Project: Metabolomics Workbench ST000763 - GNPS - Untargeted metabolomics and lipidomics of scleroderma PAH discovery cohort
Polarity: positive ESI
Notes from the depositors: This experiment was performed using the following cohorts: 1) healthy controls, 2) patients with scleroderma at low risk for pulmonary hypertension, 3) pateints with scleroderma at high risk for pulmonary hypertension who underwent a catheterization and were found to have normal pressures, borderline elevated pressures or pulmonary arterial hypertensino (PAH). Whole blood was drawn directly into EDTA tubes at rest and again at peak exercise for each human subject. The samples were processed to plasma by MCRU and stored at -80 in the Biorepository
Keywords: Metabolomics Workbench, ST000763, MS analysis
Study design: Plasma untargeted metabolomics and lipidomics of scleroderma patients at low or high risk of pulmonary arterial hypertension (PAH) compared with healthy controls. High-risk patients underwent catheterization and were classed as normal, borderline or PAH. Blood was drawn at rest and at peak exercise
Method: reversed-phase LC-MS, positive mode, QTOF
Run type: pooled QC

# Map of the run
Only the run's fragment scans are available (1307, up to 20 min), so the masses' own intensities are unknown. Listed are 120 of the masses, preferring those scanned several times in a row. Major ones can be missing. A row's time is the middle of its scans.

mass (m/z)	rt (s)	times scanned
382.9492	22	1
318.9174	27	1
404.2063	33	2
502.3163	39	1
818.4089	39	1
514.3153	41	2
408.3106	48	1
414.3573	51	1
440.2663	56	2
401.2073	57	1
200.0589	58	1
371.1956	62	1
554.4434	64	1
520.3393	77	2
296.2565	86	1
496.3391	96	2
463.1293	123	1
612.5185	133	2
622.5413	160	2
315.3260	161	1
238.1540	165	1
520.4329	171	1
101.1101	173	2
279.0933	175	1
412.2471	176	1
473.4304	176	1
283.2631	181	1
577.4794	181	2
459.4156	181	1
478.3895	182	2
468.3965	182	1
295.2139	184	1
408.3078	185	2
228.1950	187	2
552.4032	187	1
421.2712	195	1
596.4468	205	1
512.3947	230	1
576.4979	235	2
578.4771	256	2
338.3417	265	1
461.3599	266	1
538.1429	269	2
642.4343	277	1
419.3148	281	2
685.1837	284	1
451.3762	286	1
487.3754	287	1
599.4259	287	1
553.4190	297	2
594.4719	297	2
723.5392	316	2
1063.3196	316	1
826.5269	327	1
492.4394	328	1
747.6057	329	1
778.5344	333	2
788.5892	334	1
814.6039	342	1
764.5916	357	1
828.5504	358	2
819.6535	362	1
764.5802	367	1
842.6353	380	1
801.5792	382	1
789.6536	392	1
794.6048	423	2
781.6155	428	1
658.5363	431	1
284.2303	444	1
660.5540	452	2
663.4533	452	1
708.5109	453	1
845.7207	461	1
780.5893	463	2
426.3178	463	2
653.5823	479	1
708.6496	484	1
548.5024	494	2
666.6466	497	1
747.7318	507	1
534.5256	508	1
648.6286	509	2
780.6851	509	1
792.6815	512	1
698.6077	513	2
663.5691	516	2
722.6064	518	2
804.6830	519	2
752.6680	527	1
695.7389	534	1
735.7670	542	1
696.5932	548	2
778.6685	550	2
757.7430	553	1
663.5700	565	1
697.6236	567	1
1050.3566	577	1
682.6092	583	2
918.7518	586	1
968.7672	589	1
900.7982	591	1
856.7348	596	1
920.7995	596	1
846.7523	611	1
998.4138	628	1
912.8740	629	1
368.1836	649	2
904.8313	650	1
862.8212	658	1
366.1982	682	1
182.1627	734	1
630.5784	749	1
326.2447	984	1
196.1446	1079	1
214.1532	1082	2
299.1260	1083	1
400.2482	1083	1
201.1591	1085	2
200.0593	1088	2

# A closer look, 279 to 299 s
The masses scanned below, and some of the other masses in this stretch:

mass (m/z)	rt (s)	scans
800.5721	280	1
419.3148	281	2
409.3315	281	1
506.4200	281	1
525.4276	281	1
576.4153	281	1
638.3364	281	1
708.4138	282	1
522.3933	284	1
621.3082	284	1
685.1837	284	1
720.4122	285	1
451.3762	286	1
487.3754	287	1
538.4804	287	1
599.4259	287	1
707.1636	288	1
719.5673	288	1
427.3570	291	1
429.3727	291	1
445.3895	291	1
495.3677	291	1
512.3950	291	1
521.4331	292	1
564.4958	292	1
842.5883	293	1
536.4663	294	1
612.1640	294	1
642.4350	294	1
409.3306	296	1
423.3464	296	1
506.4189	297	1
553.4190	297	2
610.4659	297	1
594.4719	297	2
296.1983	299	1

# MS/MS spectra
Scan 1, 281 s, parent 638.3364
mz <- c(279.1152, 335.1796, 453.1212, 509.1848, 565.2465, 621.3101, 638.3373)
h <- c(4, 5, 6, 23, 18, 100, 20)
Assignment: Best ion formula, uncertain: C33H54NO7P2+.
Structure candidates for C33H50O7P2 [M+NH4]+, most likely first: CC(C)(C)c1ccc(OP2OCC3(CO2)COP(=O)(Oc2ccc(C(C)(C)C)cc2C(C)(C)C)OC3)c(C(C)(C)C)c1, p=0.39; something else, p=0.61
Fragment ions: 453.1212: C21H27O7P2+; 509.1848: C25H35O7P2+; 565.2465: C29H43O7P2+; 621.3101: C33H51O7P2+; 638.3373: precursor

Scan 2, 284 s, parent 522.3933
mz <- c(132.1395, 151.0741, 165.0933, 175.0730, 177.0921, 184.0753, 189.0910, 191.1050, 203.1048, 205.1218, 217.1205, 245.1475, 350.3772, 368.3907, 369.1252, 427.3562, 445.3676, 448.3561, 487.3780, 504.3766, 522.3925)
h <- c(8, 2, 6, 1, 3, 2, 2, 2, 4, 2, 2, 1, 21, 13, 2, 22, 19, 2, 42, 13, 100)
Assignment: A weak lead: LPE O-22:1, C27H56NO6P, [M+H]+. A better scan would help confirm this.
Fragment ions: 132.1395: C7H18NO+; 177.0921: C11H13O2+; 189.0910: C12H13O2+; 205.1218: C13H17O2+; 350.3772: C24H48N+; 368.3907: C24H50NO+; 522.3925: precursor

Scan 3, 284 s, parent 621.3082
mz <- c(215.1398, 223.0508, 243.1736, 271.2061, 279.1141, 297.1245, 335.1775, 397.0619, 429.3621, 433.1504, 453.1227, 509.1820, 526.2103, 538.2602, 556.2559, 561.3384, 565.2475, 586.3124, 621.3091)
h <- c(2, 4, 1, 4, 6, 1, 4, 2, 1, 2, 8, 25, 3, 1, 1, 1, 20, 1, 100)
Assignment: C33H51O7P2+; most likely C33H50O7P2 as [M+H]+. No structure assigned. Class: Benzene and substituted derivatives.
Fragment ions: 243.1736: C17H23O+; 271.2061: C19H27O+; 297.1245: C15H22O4P+; 335.1775: C19H28O3P+; 397.0619: C17H19O7P2+; 453.1227: C21H27O7P2+; 565.2475: C29H43O7P2+; 621.3091: precursor

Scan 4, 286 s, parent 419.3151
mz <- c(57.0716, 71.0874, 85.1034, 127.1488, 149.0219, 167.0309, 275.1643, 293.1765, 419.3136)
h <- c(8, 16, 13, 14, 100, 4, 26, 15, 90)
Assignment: Ion formula C26H43O4+; adduct and structure open. A better scan would help confirm this.

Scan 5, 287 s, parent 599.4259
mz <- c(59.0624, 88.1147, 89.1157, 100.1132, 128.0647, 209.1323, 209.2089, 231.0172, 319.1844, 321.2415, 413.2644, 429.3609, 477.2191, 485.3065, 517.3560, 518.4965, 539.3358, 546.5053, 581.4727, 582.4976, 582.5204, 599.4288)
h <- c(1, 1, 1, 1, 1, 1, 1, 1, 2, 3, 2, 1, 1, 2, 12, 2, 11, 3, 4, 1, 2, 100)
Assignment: Best ion formula, uncertain: C35H60NaO6+. Another ion of the same compound would help confirm this.

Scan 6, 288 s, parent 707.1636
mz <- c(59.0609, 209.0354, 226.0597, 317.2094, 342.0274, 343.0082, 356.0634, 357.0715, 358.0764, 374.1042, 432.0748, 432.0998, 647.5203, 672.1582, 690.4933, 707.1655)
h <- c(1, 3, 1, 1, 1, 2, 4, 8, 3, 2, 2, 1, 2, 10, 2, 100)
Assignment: Fragments with one fitting formula: 59.0609 C2H7N2+. Candidate ion formulas, none certain: C22H36N4O20P+, score 0.11.

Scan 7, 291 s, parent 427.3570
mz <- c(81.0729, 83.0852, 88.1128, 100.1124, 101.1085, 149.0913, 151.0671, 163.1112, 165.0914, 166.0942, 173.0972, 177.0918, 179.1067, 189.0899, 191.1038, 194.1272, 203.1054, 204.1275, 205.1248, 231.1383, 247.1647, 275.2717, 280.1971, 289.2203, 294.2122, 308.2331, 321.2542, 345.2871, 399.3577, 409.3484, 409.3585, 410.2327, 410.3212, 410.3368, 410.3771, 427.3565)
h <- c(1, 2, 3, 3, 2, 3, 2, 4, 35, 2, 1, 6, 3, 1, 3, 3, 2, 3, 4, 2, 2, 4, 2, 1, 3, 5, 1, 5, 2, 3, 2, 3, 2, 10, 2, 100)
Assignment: C29H47O2+; most likely C29H46O2 as [M+H]+. No structure assigned. Class: Prenol lipids.
Structure candidates for C29H46O2 [M+H]+, most likely first: CC(C)=CCCC(C)=CCCC(C)CCCC1(C)CCc2c(C)c(O)c(C)c(C)c2O1, p=0.34; Cc1c(C)c2c(c(C)c1O)CCC(C)(CCCC(C)CC=CC(C)C=CCC(C)C)O2, p=0.22; C=CC(C(C)CCC=C(C)CCCC(C)C)C1(C)CCc2c(C)c(O)c(C)c(C)c2O1, p=0.06; CC(C)=CCCC(C)CCCC(C)=CCCC1(C)CCc2c(C)c(O)c(C)c(C)c2O1 (in silico), p=0.03; something else, p=0.35
Fragment ions: 83.0852: C6H11+; 163.1112: C11H15O+; 165.0914: C10H13O2+; 177.0918: C11H13O2+; 179.1067: C11H15O2+; 231.1383: C15H19O2+; 409.3484: C29H45O+; 427.3565: precursor

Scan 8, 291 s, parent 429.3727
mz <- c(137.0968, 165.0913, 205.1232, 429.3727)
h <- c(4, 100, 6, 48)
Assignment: C29H49O2+; most likely C29H48O2 as [M+H]+. No structure assigned. Class: Prenol lipids.
Structure candidates for C29H48O2 [M+H]+, most likely first: Cc1c(C)c2c(c(C)c1O)CCC(C)(C=CCC(C)CCCC(C)CCCC(C)C)O2, p=0.19; Cc1c(C)c2c(c(C)c1O)CCC(C)(CCCC(C)CCCC(C)CCC1CC1C)O2, p=0.05; C=C(C)C(CCC(C)CCCC(C)C)CCC1(C)CCc2c(C)c(O)c(C)c(C)c2O1, p=0.04; CCCCCCCCCCCCCC=CCC1(C)CCc2c(C)c(O)c(C)c(C)c2O1, p=0.03; something else, p=0.69
Fragment ions: 137.0968: C9H13O+; 165.0913: C10H13O2+; 205.1232: C13H17O2+; 429.3727: precursor

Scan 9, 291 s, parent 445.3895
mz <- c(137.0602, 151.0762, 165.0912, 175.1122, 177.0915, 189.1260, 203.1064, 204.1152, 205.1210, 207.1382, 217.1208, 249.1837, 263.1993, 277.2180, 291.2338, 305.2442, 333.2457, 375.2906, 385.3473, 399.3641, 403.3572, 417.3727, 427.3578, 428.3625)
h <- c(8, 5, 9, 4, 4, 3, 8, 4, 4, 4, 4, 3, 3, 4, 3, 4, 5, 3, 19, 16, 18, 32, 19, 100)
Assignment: Mass differences fit NH3 to 428.3625. Candidate ion formulas, none certain: C27H49N4O+, score 0.70. Top candidate: [M+H]+ of C27H48N4O.

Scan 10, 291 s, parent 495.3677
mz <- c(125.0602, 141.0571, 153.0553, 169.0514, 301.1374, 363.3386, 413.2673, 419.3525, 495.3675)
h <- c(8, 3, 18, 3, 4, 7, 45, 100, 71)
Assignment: Best ion formula, uncertain: C29H51O6+. Another ion of the same compound would help confirm this.
Fragment ions: 125.0602: C7H9O2+; 153.0553: C8H9O3+; 419.3525: C27H47O3+; 495.3675: precursor

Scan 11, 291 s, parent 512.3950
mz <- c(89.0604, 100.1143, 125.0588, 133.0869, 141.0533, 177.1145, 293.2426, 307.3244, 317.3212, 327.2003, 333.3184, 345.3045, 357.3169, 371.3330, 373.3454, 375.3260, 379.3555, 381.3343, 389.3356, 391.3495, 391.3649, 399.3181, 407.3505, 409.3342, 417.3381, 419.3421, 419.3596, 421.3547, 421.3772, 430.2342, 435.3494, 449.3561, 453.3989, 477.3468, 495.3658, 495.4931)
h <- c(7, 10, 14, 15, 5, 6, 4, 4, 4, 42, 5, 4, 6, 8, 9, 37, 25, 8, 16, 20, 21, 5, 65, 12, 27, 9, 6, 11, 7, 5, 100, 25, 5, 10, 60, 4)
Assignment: Best ion formula, uncertain: C29H54NO6+.
Fragment ions: 317.3212: C23H41+; 371.3330: C26H43O+; 373.3454: C26H45O+; 375.3260: C25H43O2+; 379.3555: C25H47O2+; 407.3505: C26H47O3+; 417.3381: C27H45O3+; 421.3547: C23H49O6+; 435.3494: C27H47O4+; 495.3658: C29H51O6+

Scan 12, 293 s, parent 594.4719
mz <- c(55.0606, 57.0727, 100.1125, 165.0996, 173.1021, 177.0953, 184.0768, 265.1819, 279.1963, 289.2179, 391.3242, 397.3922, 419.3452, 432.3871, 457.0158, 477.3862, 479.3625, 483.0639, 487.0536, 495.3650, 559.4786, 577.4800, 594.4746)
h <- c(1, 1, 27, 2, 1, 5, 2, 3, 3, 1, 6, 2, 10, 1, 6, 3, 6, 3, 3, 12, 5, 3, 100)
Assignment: Best ion formula, uncertain: C35H64NO6+. A better scan would help confirm this.

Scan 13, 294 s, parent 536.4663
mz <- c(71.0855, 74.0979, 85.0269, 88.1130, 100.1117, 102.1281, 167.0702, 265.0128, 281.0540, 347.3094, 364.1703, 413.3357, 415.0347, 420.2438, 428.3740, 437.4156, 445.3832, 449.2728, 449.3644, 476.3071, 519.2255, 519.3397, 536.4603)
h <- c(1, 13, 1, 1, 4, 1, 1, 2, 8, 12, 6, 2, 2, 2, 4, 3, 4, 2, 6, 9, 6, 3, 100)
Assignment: Fragments with one fitting formula: 102.1281 C6H16N+, 100.1117 C6H14N+, 88.1130 C5H14N+, 71.0855 C5H11+.

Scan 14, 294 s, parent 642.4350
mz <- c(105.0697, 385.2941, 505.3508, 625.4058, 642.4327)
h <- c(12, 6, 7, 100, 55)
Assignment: Candidate ion formulas, none certain: C36H61NNaO7+, score 0.82. Top candidate: [M+Na]+ of C36H61NO7. If C36H61NNaO7+: fragment formulas: 625.4058 C36H58NaO7+, 105.0697 C8H9+.

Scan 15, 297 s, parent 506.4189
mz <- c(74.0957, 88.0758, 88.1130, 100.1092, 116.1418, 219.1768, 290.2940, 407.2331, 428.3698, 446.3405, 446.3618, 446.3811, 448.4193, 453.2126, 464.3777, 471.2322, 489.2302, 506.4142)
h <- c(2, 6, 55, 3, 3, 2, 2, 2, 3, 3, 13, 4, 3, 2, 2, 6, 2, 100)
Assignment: Candidate ion formulas, none certain: C31H56NO4+, score 0.51. If C31H56NO4+: fragments: 446.3618 C28H48NO3+, 88.1130 C5H14N+, 88.0758 C4H10NO+.

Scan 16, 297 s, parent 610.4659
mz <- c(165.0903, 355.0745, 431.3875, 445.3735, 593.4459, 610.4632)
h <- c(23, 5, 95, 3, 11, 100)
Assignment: Candidate ion formulas, none certain: C35H64NO7+, score 0.50.

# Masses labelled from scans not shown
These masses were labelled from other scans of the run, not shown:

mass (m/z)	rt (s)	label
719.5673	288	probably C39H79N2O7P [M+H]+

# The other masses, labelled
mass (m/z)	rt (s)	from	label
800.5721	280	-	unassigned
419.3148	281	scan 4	probably C26H43O4+
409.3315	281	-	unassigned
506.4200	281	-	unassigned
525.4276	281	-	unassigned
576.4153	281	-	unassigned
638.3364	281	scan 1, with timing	probably [M+NH4]+ of the molecule that gives 621.3082 (C33H50O7P2)
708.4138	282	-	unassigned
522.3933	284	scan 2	tentatively LPE O-22:1, C27H56NO6P [M+H]+
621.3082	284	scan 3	probably C33H50O7P2 [M+H]+
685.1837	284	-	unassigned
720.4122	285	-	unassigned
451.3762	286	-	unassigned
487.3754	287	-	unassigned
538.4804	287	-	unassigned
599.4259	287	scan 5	tentatively C35H60NaO6+
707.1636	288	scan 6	unassigned
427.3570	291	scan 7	probably C29H46O2 [M+H]+
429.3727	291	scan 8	probably C29H48O2 [M+H]+
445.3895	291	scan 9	unassigned
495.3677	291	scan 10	tentatively C29H51O6+
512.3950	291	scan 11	tentatively C29H54NO6+
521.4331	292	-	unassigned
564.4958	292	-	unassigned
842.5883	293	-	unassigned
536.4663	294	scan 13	unassigned
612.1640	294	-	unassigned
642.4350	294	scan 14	unassigned
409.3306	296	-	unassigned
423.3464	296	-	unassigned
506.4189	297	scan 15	unassigned
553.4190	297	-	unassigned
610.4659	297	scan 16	unassigned
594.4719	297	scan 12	tentatively C35H64NO6+
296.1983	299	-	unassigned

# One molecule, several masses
- At 284 s, 2 masses probably come from one molecule, C33H50O7P2: 621.3082 [M+H]+ and 638.3364 [M+NH4]+.